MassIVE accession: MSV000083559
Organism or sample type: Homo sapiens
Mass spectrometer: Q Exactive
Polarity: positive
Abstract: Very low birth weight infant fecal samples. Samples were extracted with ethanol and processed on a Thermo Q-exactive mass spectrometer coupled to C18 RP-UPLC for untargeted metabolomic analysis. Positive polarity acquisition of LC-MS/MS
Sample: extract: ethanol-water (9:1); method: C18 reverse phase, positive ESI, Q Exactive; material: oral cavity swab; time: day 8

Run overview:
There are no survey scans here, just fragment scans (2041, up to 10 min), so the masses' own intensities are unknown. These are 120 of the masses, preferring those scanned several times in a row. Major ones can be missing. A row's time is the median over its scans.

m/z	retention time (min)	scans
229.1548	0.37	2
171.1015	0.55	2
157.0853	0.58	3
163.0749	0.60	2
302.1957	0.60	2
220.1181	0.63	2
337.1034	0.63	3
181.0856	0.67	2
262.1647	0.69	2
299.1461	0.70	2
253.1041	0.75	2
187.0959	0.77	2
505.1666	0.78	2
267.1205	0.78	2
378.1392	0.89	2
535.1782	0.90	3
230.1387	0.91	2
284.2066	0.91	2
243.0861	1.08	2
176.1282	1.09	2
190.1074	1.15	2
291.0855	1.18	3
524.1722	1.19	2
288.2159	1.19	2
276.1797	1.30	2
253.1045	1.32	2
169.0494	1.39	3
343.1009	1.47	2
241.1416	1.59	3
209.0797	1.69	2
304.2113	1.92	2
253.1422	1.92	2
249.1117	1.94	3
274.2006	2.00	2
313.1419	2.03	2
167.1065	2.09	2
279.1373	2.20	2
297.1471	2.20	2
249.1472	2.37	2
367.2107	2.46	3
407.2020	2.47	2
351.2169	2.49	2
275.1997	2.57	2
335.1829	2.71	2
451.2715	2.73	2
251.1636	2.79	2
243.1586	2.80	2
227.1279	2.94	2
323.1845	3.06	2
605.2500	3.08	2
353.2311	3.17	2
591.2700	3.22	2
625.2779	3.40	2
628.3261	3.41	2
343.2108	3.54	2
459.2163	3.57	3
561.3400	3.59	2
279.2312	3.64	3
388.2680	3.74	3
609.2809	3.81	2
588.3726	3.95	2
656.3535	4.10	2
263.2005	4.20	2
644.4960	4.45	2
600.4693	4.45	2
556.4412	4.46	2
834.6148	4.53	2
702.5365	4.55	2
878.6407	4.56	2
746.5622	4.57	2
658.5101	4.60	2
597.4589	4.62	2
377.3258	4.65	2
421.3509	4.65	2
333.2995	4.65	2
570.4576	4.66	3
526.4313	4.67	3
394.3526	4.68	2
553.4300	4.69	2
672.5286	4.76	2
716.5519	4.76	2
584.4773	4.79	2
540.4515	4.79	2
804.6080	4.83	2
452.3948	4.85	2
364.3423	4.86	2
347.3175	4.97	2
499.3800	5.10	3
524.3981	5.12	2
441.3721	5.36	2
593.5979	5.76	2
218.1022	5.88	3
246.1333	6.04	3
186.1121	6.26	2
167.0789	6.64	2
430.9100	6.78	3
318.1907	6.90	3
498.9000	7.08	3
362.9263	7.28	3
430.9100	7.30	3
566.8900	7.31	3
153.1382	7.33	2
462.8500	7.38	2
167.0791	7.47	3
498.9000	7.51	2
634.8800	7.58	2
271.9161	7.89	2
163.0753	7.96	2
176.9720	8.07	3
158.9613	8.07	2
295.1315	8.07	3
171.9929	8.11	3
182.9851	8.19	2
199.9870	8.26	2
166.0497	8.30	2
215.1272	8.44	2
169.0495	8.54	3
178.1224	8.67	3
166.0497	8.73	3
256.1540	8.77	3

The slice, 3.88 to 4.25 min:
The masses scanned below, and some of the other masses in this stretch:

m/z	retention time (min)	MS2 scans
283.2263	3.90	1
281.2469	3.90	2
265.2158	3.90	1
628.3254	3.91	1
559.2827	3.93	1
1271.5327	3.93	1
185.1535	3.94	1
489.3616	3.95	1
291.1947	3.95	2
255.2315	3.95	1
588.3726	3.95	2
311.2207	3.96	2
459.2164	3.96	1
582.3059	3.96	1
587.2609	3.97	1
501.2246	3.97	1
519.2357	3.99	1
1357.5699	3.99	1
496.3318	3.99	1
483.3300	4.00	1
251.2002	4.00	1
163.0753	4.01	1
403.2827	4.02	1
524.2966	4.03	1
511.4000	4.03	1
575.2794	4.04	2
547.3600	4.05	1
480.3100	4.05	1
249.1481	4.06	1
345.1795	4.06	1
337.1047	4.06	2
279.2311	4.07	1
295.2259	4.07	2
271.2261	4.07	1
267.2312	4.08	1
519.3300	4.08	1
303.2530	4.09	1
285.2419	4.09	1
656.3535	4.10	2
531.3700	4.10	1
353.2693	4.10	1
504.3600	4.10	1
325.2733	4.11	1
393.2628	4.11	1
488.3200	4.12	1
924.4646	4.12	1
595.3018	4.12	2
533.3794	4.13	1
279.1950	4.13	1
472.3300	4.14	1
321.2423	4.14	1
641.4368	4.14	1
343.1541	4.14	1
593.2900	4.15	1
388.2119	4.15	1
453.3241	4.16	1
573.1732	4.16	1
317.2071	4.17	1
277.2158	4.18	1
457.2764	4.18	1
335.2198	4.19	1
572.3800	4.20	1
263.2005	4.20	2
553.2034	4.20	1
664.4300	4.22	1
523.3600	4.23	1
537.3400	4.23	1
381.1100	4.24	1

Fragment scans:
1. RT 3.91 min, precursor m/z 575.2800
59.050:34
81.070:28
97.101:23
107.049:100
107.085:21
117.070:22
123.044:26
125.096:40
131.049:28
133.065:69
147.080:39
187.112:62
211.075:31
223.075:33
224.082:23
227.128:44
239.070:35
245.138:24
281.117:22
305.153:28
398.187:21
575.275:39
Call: Likely formula C38H38O5 ([M+H]+, ion C38H39O5+). This scan alone may not settle the call. Confidence 0.78.
Peaks:
- 575.275: C38H39O5+ precursor
- 305.153: C21H21O2+
- 281.117: C18H17O3+
- 245.138: C12H21O5+
- 239.070: C15H11O3+
- 227.128: C12H19O4+
- 223.075: C15H11O2+
- 211.075: C14H11O2+
- 187.112: C13H15O+
- 147.080: C10H11O+
- 133.065: C9H9O+
- 131.049: C9H7O+
- 123.044: C7H7O2+
- 117.070: C9H9+
- 107.085: C8H11+
- 107.049: C7H7O+
- 97.101: C7H13+
- 81.070: C6H9+
- 59.050: C3H7O+

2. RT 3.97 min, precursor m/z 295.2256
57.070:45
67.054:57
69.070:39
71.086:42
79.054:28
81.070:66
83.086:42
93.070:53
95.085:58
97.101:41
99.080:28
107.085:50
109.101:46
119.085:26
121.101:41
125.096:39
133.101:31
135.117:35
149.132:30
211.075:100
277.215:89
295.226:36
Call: Likely formula C18H30O3 ([M+H]+, ion C18H31O3+). Confidence 0.92.
Peaks:
- 295.226: C18H31O3+ precursor
- 277.215: C18H29O2+ loss of H2O
- 149.132: C11H17+
- 135.117: C10H15+
- 133.101: C10H13+
- 119.085: C9H11+
- 109.101: C8H13+
- 107.085: C8H11+
- 99.080: C6H11O+
- 97.101: C7H13+
- 95.085: C7H11+
- 93.070: C7H9+
- 83.086: C6H11+
- 81.070: C6H9+
- 79.054: C6H7+
- 71.086: C5H11+
- 69.070: C5H9+
- 67.054: C5H7+
- 57.070: C4H9+

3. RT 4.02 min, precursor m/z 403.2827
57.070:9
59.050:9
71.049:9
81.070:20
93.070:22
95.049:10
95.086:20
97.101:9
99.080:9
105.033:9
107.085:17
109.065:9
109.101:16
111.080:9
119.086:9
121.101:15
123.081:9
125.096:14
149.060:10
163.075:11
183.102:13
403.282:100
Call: Tentative composition C25H39O4+. Confidence 0.87.
Peaks:
- 403.282: C25H39O4+ precursor
- 183.102: C10H15O3+
- 163.075: C10H11O2+
- 149.060: C9H9O2+
- 119.086: C9H11+
- 111.080: C7H11O+
- 109.101: C8H13+
- 109.065: C7H9O+
- 107.085: C8H11+
- 105.033: C7H5O+
- 99.080: C6H11O+
- 97.101: C7H13+
- 95.086: C7H11+
- 95.049: C6H7O+
- 93.070: C7H9+
- 81.070: C6H9+
- 71.049: C4H7O+
- 59.050: C3H7O+
- 57.070: C4H9+

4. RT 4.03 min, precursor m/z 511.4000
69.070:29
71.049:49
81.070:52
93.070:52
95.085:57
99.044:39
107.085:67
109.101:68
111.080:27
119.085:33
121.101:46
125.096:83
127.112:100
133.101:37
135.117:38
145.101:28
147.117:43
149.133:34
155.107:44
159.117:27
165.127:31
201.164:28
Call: Composition C30H55O6+; not identified further. Confidence 1.00. Likely class: Prenol lipids.
Peaks:
- 201.164: C15H21+
- 165.127: C11H17O+
- 159.117: C12H15+
- 155.107: C9H15O2+
- 149.133: C11H17+
- 147.117: C11H15+
- 145.101: C11H13+
- 135.117: C10H15+
- 133.101: C10H13+
- 127.112: C8H15O+
- 119.085: C9H11+
- 111.080: C7H11O+
- 109.101: C8H13+
- 107.085: C8H11+
- 99.044: C5H7O2+
- 95.085: C7H11+
- 93.070: C7H9+
- 81.070: C6H9+
- 71.049: C4H7O+
- 69.070: C5H9+

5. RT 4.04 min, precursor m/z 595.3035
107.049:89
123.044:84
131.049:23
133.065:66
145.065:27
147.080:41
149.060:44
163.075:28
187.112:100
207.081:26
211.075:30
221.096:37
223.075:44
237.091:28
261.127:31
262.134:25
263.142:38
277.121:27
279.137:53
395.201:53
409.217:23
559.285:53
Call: Likely formula C38H42O6 ([M+H]+, ion C38H43O6+). Confidence 0.76.
Peaks:
- 559.285: C38H39O4+ loss of 2 H2O
- 409.217: C29H29O2+
- 395.201: C28H27O2+
- 279.137: C19H19O2+
- 277.121: C19H17O2+
- 263.142: C19H19O+
- 261.127: C19H17O+
- 237.091: C16H13O2+
- 223.075: C15H11O2+
- 221.096: C16H13O+
- 211.075: C14H11O2+
- 207.081: C15H11O+
- 187.112: C13H15O+
- 163.075: C10H11O2+
- 149.060: C9H9O2+
- 147.080: C10H11O+
- 145.065: C10H9O+
- 133.065: C9H9O+
- 131.049: C9H7O+
- 123.044: C7H7O2+
- 107.049: C7H7O+

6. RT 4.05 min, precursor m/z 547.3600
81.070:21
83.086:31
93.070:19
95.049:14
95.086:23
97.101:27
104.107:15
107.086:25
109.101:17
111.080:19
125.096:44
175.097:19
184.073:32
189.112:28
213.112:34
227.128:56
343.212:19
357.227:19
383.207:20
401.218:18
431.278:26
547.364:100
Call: Small ions: 109.101 C8H13+, 107.086 C8H11+, 104.107 C5H14NO+, 97.101 C7H13+, 95.086 C7H11+, 93.070 C7H9+, 83.086 C6H11+, 81.070 C6H9+. Possible markers: 104.107 (choline). No confident formula. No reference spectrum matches.

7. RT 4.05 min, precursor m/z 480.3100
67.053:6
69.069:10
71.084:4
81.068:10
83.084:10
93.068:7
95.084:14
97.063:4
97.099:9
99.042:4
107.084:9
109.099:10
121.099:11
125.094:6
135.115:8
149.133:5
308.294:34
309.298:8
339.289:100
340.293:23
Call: Fragments are those of a lysophosphatidylethanolamine. Mass fits LPE 18:1, C23H46NO7P, as [M+H]+.
Peaks:
- 339.289: C21H39O3+
- 308.294: C20H38NO+
- 149.133: C11H17+
- 71.084: C5H11+
- 69.069: C5H9+
- 67.053: C5H7+

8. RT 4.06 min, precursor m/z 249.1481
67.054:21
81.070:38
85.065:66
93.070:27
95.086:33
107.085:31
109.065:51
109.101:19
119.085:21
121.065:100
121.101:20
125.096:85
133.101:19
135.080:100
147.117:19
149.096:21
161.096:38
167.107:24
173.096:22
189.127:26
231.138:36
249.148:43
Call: Level 4: C15H21O3+.
Peaks:
- 249.148: C15H21O3+ precursor
- 231.138: C15H19O2+ loss of H2O
- 189.127: C13H17O+ loss of C2H4O2
- 173.096: C12H13O+ loss of C3H8O2
- 167.107: C10H15O2+ loss of C5H6O
- 161.096: C11H13O+ loss of C4H8O2
- 149.096: C10H13O+
- 147.117: C11H15+
- 135.080: C9H11O+
- 133.101: C10H13+
- 121.065: C8H9O+
- 119.085: C9H11+
- 109.101: C8H13+
- 109.065: C7H9O+
- 107.085: C8H11+
- 95.086: C7H11+
- 93.070: C7H9+
- 85.065: C5H9O+
- 81.070: C6H9+
- 67.054: C5H7+

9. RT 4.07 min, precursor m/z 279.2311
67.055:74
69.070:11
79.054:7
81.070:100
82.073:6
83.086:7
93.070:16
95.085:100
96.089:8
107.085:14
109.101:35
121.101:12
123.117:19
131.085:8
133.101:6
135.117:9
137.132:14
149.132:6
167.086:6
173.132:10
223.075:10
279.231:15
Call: Composition C18H31O2+; not identified further. Confidence 1.00.
Peaks:
- 279.231: C18H31O2+ precursor
- 149.132: C11H17+
- 137.132: C10H17+
- 135.117: C10H15+
- 133.101: C10H13+
- 131.085: C10H11+
- 123.117: C9H15+
- 109.101: C8H13+
- 107.085: C8H11+
- 95.085: C7H11+
- 93.070: C7H9+
- 83.086: C6H11+
- 81.070: C6H9+
- 79.054: C6H7+
- 69.070: C5H9+
- 67.055: C5H7+

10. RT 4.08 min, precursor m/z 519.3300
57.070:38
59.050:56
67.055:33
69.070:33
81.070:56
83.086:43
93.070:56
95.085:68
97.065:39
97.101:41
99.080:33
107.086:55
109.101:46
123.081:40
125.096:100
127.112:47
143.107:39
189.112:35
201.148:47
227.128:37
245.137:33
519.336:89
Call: Small ions: 109.101 C8H13+, 107.086 C8H11+, 97.101 C7H13+, 95.085 C7H11+, 93.070 C7H9+, 83.086 C6H11+, 81.070 C6H9+, 69.070 C5H9+, 67.055 C5H7+, 59.050 C3H7O+, 57.070 C4H9+. Tentative formulas, best first: C30H47O7+ 0.46. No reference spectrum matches.

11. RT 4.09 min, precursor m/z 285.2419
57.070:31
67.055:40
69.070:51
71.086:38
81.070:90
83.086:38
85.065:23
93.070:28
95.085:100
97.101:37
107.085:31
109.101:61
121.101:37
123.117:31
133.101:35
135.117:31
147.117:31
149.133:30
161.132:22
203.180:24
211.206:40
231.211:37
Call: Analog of FA 18:2;O; mass difference -12.0000, -C. Formula C17H32O3, [M+H]+. The formula is firmer than the structure.
Peaks:
- 231.211: C17H27+ loss of 3 H2O
- 149.133: C11H17+
- 147.117: C11H15+
- 135.117: C10H15+
- 133.101: C10H13+
- 123.117: C9H15+
- 109.101: C8H13+
- 107.085: C8H11+
- 97.101: C7H13+
- 95.085: C7H11+
- 93.070: C7H9+
- 85.065: C5H9O+
- 83.086: C6H11+
- 81.070: C6H9+
- 71.086: C5H11+
- 69.070: C5H9+
- 67.055: C5H7+
- 57.070: C4H9+

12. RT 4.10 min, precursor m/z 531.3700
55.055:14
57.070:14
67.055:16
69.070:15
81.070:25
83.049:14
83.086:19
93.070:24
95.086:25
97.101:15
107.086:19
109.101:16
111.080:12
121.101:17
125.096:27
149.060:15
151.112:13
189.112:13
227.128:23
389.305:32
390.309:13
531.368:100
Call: Tentative composition C32H51O6+. Confidence 0.60.
Peaks:
- 531.368: C32H51O6+ precursor
- 389.305: C25H41O3+
- 227.128: C12H19O4+
- 189.112: C9H17O4+
- 151.112: C10H15O+
- 149.060: C9H9O2+
- 111.080: C7H11O+
- 109.101: C8H13+
- 107.086: C8H11+
- 97.101: C7H13+
- 95.086: C7H11+
- 93.070: C7H9+
- 83.086: C6H11+
- 83.049: C5H7O+
- 81.070: C6H9+
- 69.070: C5H9+
- 67.055: C5H7+
- 57.070: C4H9+
- 55.055: C4H7+

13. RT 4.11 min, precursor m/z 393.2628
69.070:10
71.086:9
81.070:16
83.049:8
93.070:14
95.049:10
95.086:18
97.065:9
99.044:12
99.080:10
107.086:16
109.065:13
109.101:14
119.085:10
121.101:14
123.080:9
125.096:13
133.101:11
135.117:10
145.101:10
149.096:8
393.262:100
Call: Tentative composition C23H37O5+. Confidence 0.74.
Peaks:
- 393.262: C23H37O5+ precursor
- 149.096: C10H13O+
- 145.101: C11H13+
- 135.117: C10H15+
- 133.101: C10H13+
- 119.085: C9H11+
- 109.101: C8H13+
- 109.065: C7H9O+
- 107.086: C8H11+
- 99.080: C6H11O+
- 99.044: C5H7O2+
- 97.065: C6H9O+
- 95.086: C7H11+
- 95.049: C6H7O+
- 93.070: C7H9+
- 83.049: C5H7O+
- 81.070: C6H9+
- 71.086: C5H11+
- 69.070: C5H9+

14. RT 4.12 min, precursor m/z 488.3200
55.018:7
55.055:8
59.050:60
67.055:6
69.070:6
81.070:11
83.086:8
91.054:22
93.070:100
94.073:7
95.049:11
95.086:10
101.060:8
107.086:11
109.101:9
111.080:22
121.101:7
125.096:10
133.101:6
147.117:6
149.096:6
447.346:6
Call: Small ions: 147.117 C11H15+, 133.101 C10H13+, 109.101 C8H13+, 107.086 C8H11+, 95.086 C7H11+, 93.070 C7H9+, 91.054 C7H7+, 83.086 C6H11+, 81.070 C6H9+, 69.070 C5H9+, 67.055 C5H7+, 59.050 C3H7O+, 55.055 C4H7+, 55.018 C3H3O+. Possible markers: 91.054 (benzyl or tropylium). Tentative formulas, best first: C25H46NO8+ 0.29. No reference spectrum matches. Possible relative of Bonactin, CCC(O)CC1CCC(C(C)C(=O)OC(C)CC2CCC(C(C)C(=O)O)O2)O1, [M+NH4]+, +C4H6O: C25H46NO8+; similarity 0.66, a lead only.

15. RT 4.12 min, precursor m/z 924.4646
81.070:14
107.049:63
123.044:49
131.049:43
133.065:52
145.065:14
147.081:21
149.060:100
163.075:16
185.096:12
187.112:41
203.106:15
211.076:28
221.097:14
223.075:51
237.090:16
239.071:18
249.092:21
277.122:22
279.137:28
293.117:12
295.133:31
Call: Small ions: 81.070 C6H9+. No confident formula. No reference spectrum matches.

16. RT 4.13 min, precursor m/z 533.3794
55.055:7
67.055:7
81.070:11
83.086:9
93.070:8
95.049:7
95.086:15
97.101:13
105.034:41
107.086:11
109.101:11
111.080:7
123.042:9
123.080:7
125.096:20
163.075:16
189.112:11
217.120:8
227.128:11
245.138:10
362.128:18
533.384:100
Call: Tentative composition C32H53O6+. This scan alone may not settle the call. Confidence 0.52.
Peaks:
- 533.384: C32H53O6+ precursor
- 245.138: C12H21O5+
- 227.128: C12H19O4+
- 189.112: C9H17O4+
- 163.075: C10H11O2+
- 111.080: C7H11O+
- 109.101: C8H13+
- 107.086: C8H11+
- 105.034: C7H5O+
- 97.101: C7H13+
- 95.086: C7H11+
- 95.049: C6H7O+
- 93.070: C7H9+
- 83.086: C6H11+
- 81.070: C6H9+
- 67.055: C5H7+
- 55.055: C4H7+

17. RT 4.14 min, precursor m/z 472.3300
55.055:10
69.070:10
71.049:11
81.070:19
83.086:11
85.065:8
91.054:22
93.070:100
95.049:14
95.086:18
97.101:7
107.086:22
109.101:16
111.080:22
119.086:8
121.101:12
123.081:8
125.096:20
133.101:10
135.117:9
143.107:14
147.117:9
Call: Tentative composition C25H46NO7+. Confidence 0.62.
Peaks:
- 147.117: C11H15+
- 143.107: C8H15O2+
- 135.117: C10H15+
- 133.101: C10H13+
- 119.086: C9H11+
- 111.080: C7H11O+
- 109.101: C8H13+
- 107.086: C8H11+
- 97.101: C7H13+
- 95.086: C7H11+
- 95.049: C6H7O+
- 93.070: C7H9+
- 91.054: C7H7+
- 85.065: C5H9O+
- 83.086: C6H11+
- 81.070: C6H9+
- 71.049: C4H7O+
- 69.070: C5H9+
- 55.055: C4H7+

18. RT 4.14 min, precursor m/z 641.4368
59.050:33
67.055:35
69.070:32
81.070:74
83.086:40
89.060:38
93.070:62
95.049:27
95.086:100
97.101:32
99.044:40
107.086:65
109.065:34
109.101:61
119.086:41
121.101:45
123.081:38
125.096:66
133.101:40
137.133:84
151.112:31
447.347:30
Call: Small ions: 137.133 C10H17+, 133.101 C10H13+, 119.086 C9H11+, 109.101 C8H13+, 107.086 C8H11+, 97.101 C7H13+, 95.086 C7H11+, 93.070 C7H9+, 89.060 C4H9O2+, 83.086 C6H11+, 81.070 C6H9+, 69.070 C5H9+, 67.055 C5H7+, 59.050 C3H7O+. Possible markers: 89.060 (polyethylene glycol unit). No confident formula. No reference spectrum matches.

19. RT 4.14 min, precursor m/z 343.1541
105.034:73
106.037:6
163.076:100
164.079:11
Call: [M+H]+ of C20H22O5; best candidate, uncertain: Di(propylene glycol) dibenzoate, CC(COCC(C)OC(=O)c1ccccc1)OC(=O)c1ccccc1. Confidence 0.61.
Ranked candidates for C20H22O5 [M+H]+:
- Di(propylene glycol) dibenzoate, CC(COCC(C)OC(=O)c1ccccc1)OC(=O)c1ccccc1 61%
- 2-(2-benzoyloxypropoxy)propyl benzoate, CC(COC(=O)c1ccccc1)OCC(C)OC(=O)c1ccccc1 11%
- 3-(3-benzoyloxypropoxy)propyl benzoate, O=C(OCCCOCCCOC(=O)c1ccccc1)c1ccccc1 10%
- 2-(1-benzoyloxypropan-2-yloxy)propyl benzoate, CC(COC(=O)c1ccccc1)OC(C)COC(=O)c1ccccc1 9%
- other 9%
Peaks:
- 163.076: C10H11O2+
- 105.034: C7H5O+

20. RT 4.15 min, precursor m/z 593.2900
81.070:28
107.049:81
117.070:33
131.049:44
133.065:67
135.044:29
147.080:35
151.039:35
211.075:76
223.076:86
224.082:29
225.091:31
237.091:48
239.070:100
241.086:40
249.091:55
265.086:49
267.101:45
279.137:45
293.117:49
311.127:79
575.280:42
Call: Tentative composition C38H41O6+. Confidence 0.56.
Peaks:
- 575.280: C38H39O5+ loss of H2O
- 311.127: C19H19O4+
- 293.117: C19H17O3+
- 279.137: C19H19O2+
- 267.101: C17H15O3+
- 265.086: C17H13O3+
- 249.091: C17H13O2+
- 241.086: C15H13O3+
- 239.070: C15H11O3+
- 237.091: C16H13O2+
- 225.091: C15H13O2+
- 223.076: C15H11O2+
- 211.075: C14H11O2+
- 151.039: C8H7O3+
- 147.080: C10H11O+
- 135.044: C8H7O2+
- 133.065: C9H9O+
- 131.049: C9H7O+
- 117.070: C9H9+
- 107.049: C7H7O+
- 81.070: C6H9+

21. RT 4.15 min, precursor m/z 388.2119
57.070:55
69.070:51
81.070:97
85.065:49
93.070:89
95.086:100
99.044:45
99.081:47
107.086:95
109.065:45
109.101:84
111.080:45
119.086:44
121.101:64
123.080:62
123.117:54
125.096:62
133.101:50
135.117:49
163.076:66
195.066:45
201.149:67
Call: Tentative composition C22H30NO5+. Confidence 0.60.
Peaks:
- 201.149: C11H21O3+
- 195.066: C10H11O4+
- 163.076: C10H11O2+
- 135.117: C10H15+
- 133.101: C10H13+
- 123.117: C9H15+
- 119.086: C9H11+
- 111.080: C7H11O+
- 109.101: C8H13+
- 109.065: C7H9O+
- 107.086: C8H11+
- 99.081: C6H11O+
- 99.044: C5H7O2+
- 95.086: C7H11+
- 93.070: C7H9+
- 85.065: C5H9O+
- 81.070: C6H9+
- 69.070: C5H9+
- 57.070: C4H9+

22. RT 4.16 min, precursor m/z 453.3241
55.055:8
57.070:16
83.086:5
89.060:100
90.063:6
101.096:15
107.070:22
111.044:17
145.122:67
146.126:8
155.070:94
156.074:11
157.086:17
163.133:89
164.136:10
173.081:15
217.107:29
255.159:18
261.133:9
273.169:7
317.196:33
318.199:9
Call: [M+NH4]+ of C22H42O8; best candidate, uncertain: Bis[2-(2-butoxyethoxy)ethyl] hexandioate, CCCCOCCOCCOC(=O)CCCCC(=O)OCCOCCOCCCC. The selected precursor is its M+1 isotope peak. Confidence 0.65.

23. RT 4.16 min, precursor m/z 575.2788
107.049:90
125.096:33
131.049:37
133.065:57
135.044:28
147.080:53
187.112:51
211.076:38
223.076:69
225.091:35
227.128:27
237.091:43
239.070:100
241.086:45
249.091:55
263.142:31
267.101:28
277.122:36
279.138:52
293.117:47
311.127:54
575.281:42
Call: Tentative formulas, best first: C38H39O5+ 0.13. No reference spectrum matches.

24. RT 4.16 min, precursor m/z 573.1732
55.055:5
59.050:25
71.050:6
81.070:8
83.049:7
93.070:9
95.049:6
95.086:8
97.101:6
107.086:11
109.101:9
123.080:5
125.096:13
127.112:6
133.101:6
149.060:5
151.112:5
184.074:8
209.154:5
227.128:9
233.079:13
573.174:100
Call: Small ions: 133.101 C10H13+, 109.101 C8H13+, 107.086 C8H11+, 97.101 C7H13+, 95.086 C7H11+, 93.070 C7H9+, 81.070 C6H9+, 59.050 C3H7O+, 55.055 C4H7+. No confident formula. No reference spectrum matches.

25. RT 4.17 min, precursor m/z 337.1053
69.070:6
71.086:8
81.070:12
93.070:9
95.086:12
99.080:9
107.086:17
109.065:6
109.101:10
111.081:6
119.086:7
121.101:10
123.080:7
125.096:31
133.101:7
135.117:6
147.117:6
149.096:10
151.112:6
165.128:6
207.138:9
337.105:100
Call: Likely formula C18H18O5 ([M+Na]+, ion C18H18NaO5+). This scan alone may not settle the call. Confidence 0.84.
Peaks:
- 337.105: C18H18NaO5+ precursor
- 151.112: C10H15O+
- 149.096: C10H13O+
- 147.117: C11H15+
- 135.117: C10H15+
- 133.101: C10H13+
- 119.086: C9H11+
- 111.081: C7H11O+
- 109.101: C8H13+
- 109.065: C7H9O+
- 107.086: C8H11+
- 99.080: C6H11O+
- 95.086: C7H11+
- 93.070: C7H9+
- 81.070: C6H9+
- 71.086: C5H11+
- 69.070: C5H9+

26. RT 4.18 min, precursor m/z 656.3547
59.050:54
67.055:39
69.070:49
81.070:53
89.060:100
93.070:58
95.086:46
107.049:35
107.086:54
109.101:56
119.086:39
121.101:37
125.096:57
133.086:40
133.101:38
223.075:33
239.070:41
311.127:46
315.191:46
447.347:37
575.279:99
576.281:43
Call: Small ions: 133.101 C10H13+, 119.086 C9H11+, 109.101 C8H13+, 107.086 C8H11+, 95.086 C7H11+, 93.070 C7H9+, 89.060 C4H9O2+, 81.070 C6H9+, 69.070 C5H9+, 67.055 C5H7+, 59.050 C3H7O+. Possible markers: 89.060 (polyethylene glycol unit). Tentative formulas, best first: C33H55NO10P+ 0.20. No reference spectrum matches.

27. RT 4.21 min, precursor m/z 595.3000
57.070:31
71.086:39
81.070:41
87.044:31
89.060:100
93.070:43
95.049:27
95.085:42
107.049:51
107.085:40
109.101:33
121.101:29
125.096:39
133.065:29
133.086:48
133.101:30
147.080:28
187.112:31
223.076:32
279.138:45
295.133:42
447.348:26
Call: Small ions: 133.101 C10H13+, 109.101 C8H13+, 107.085 C8H11+, 95.085 C7H11+, 93.070 C7H9+, 89.060 C4H9O2+, 87.044 C4H7O2+, 81.070 C6H9+, 71.086 C5H11+, 57.070 C4H9+. Possible markers: 89.060 (polyethylene glycol unit). No confident formula. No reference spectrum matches.

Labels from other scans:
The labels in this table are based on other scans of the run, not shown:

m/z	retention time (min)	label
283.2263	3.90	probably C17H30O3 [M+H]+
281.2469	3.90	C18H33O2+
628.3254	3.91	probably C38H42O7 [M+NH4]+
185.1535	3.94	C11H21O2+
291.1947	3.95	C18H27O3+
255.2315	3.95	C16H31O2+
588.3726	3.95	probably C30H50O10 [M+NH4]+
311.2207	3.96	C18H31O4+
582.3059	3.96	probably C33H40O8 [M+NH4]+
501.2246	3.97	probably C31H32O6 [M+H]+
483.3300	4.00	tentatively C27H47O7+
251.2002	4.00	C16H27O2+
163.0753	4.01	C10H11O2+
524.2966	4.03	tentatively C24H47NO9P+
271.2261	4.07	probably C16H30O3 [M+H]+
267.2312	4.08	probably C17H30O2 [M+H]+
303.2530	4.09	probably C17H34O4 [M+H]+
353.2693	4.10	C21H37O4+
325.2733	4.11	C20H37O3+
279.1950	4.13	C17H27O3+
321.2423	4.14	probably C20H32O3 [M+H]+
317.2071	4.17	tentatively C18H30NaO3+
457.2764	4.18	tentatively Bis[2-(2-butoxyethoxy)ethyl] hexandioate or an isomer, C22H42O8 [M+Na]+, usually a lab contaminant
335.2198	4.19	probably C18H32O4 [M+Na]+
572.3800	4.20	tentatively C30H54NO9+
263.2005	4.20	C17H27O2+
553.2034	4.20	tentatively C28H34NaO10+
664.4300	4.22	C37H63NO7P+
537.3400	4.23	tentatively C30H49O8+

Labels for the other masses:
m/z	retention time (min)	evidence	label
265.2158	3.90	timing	probably [M+H-H2O]+ of the molecule that gives 283.2263 (C17H30O3)
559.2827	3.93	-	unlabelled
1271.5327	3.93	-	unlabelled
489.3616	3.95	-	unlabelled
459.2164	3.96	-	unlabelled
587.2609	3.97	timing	probably [M+Na]+ of the molecule that gives 582.3059 (C33H40O8)
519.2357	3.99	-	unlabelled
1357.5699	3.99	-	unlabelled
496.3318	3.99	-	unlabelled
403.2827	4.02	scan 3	tentatively C25H39O4+
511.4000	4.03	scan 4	C30H55O6+
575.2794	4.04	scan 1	probably C38H38O5 [M+H]+
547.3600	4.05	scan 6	unlabelled
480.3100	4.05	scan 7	LPE 18:1, C23H46NO7P [M+H]+
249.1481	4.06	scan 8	C15H21O3+
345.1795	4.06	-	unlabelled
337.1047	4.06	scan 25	probably C18H18O5 [M+Na]+
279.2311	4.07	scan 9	C18H31O2+
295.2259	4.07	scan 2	probably C18H30O3 [M+H]+
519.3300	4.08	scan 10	unlabelled
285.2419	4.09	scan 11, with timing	probably [M+H-H2O]+ of the molecule that gives 303.2530 (C17H34O4)
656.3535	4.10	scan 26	unlabelled
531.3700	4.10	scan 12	tentatively C32H51O6+
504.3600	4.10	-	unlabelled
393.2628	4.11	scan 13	tentatively C23H37O5+
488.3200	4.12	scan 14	unlabelled
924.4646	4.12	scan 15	unlabelled
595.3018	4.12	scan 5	probably C38H42O6 [M+H]+
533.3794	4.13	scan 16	tentatively C32H53O6+
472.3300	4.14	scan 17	tentatively C25H46NO7+
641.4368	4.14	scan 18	unlabelled
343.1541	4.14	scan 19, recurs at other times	tentatively Di(propylene glycol) dibenzoate, C20H22O5 [M+H]+, usually a lab contaminant (perhaps background, or a peak's tail)
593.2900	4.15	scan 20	tentatively C38H41O6+
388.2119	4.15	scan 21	tentatively C22H30NO5+
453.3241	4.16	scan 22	perhaps an isotope peak of C22H46NO8+
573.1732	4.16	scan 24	unlabelled
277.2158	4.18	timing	probably [M+H-2H2O]+ of the molecule that gives 335.2198 (C18H32O4)
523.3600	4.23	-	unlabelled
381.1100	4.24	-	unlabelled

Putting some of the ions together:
- At 3.90 min, 2 masses probably come from one molecule, C17H30O3: 283.2263 [M+H]+ and 265.2158 [M+H-H2O]+.
- At 3.96 min, 2 masses probably come from one molecule, C33H40O8: 582.3059 [M+NH4]+ and 587.2609 [M+Na]+.
- At 4.09 min, 2 masses probably come from one molecule, C17H34O4: 303.2530 [M+H]+ and 285.2419 [M+H-H2O]+.
- At 4.19 min, 2 masses probably come from one molecule, C18H32O4: 335.2198 [M+Na]+ and 277.2158 [M+H-2H2O]+.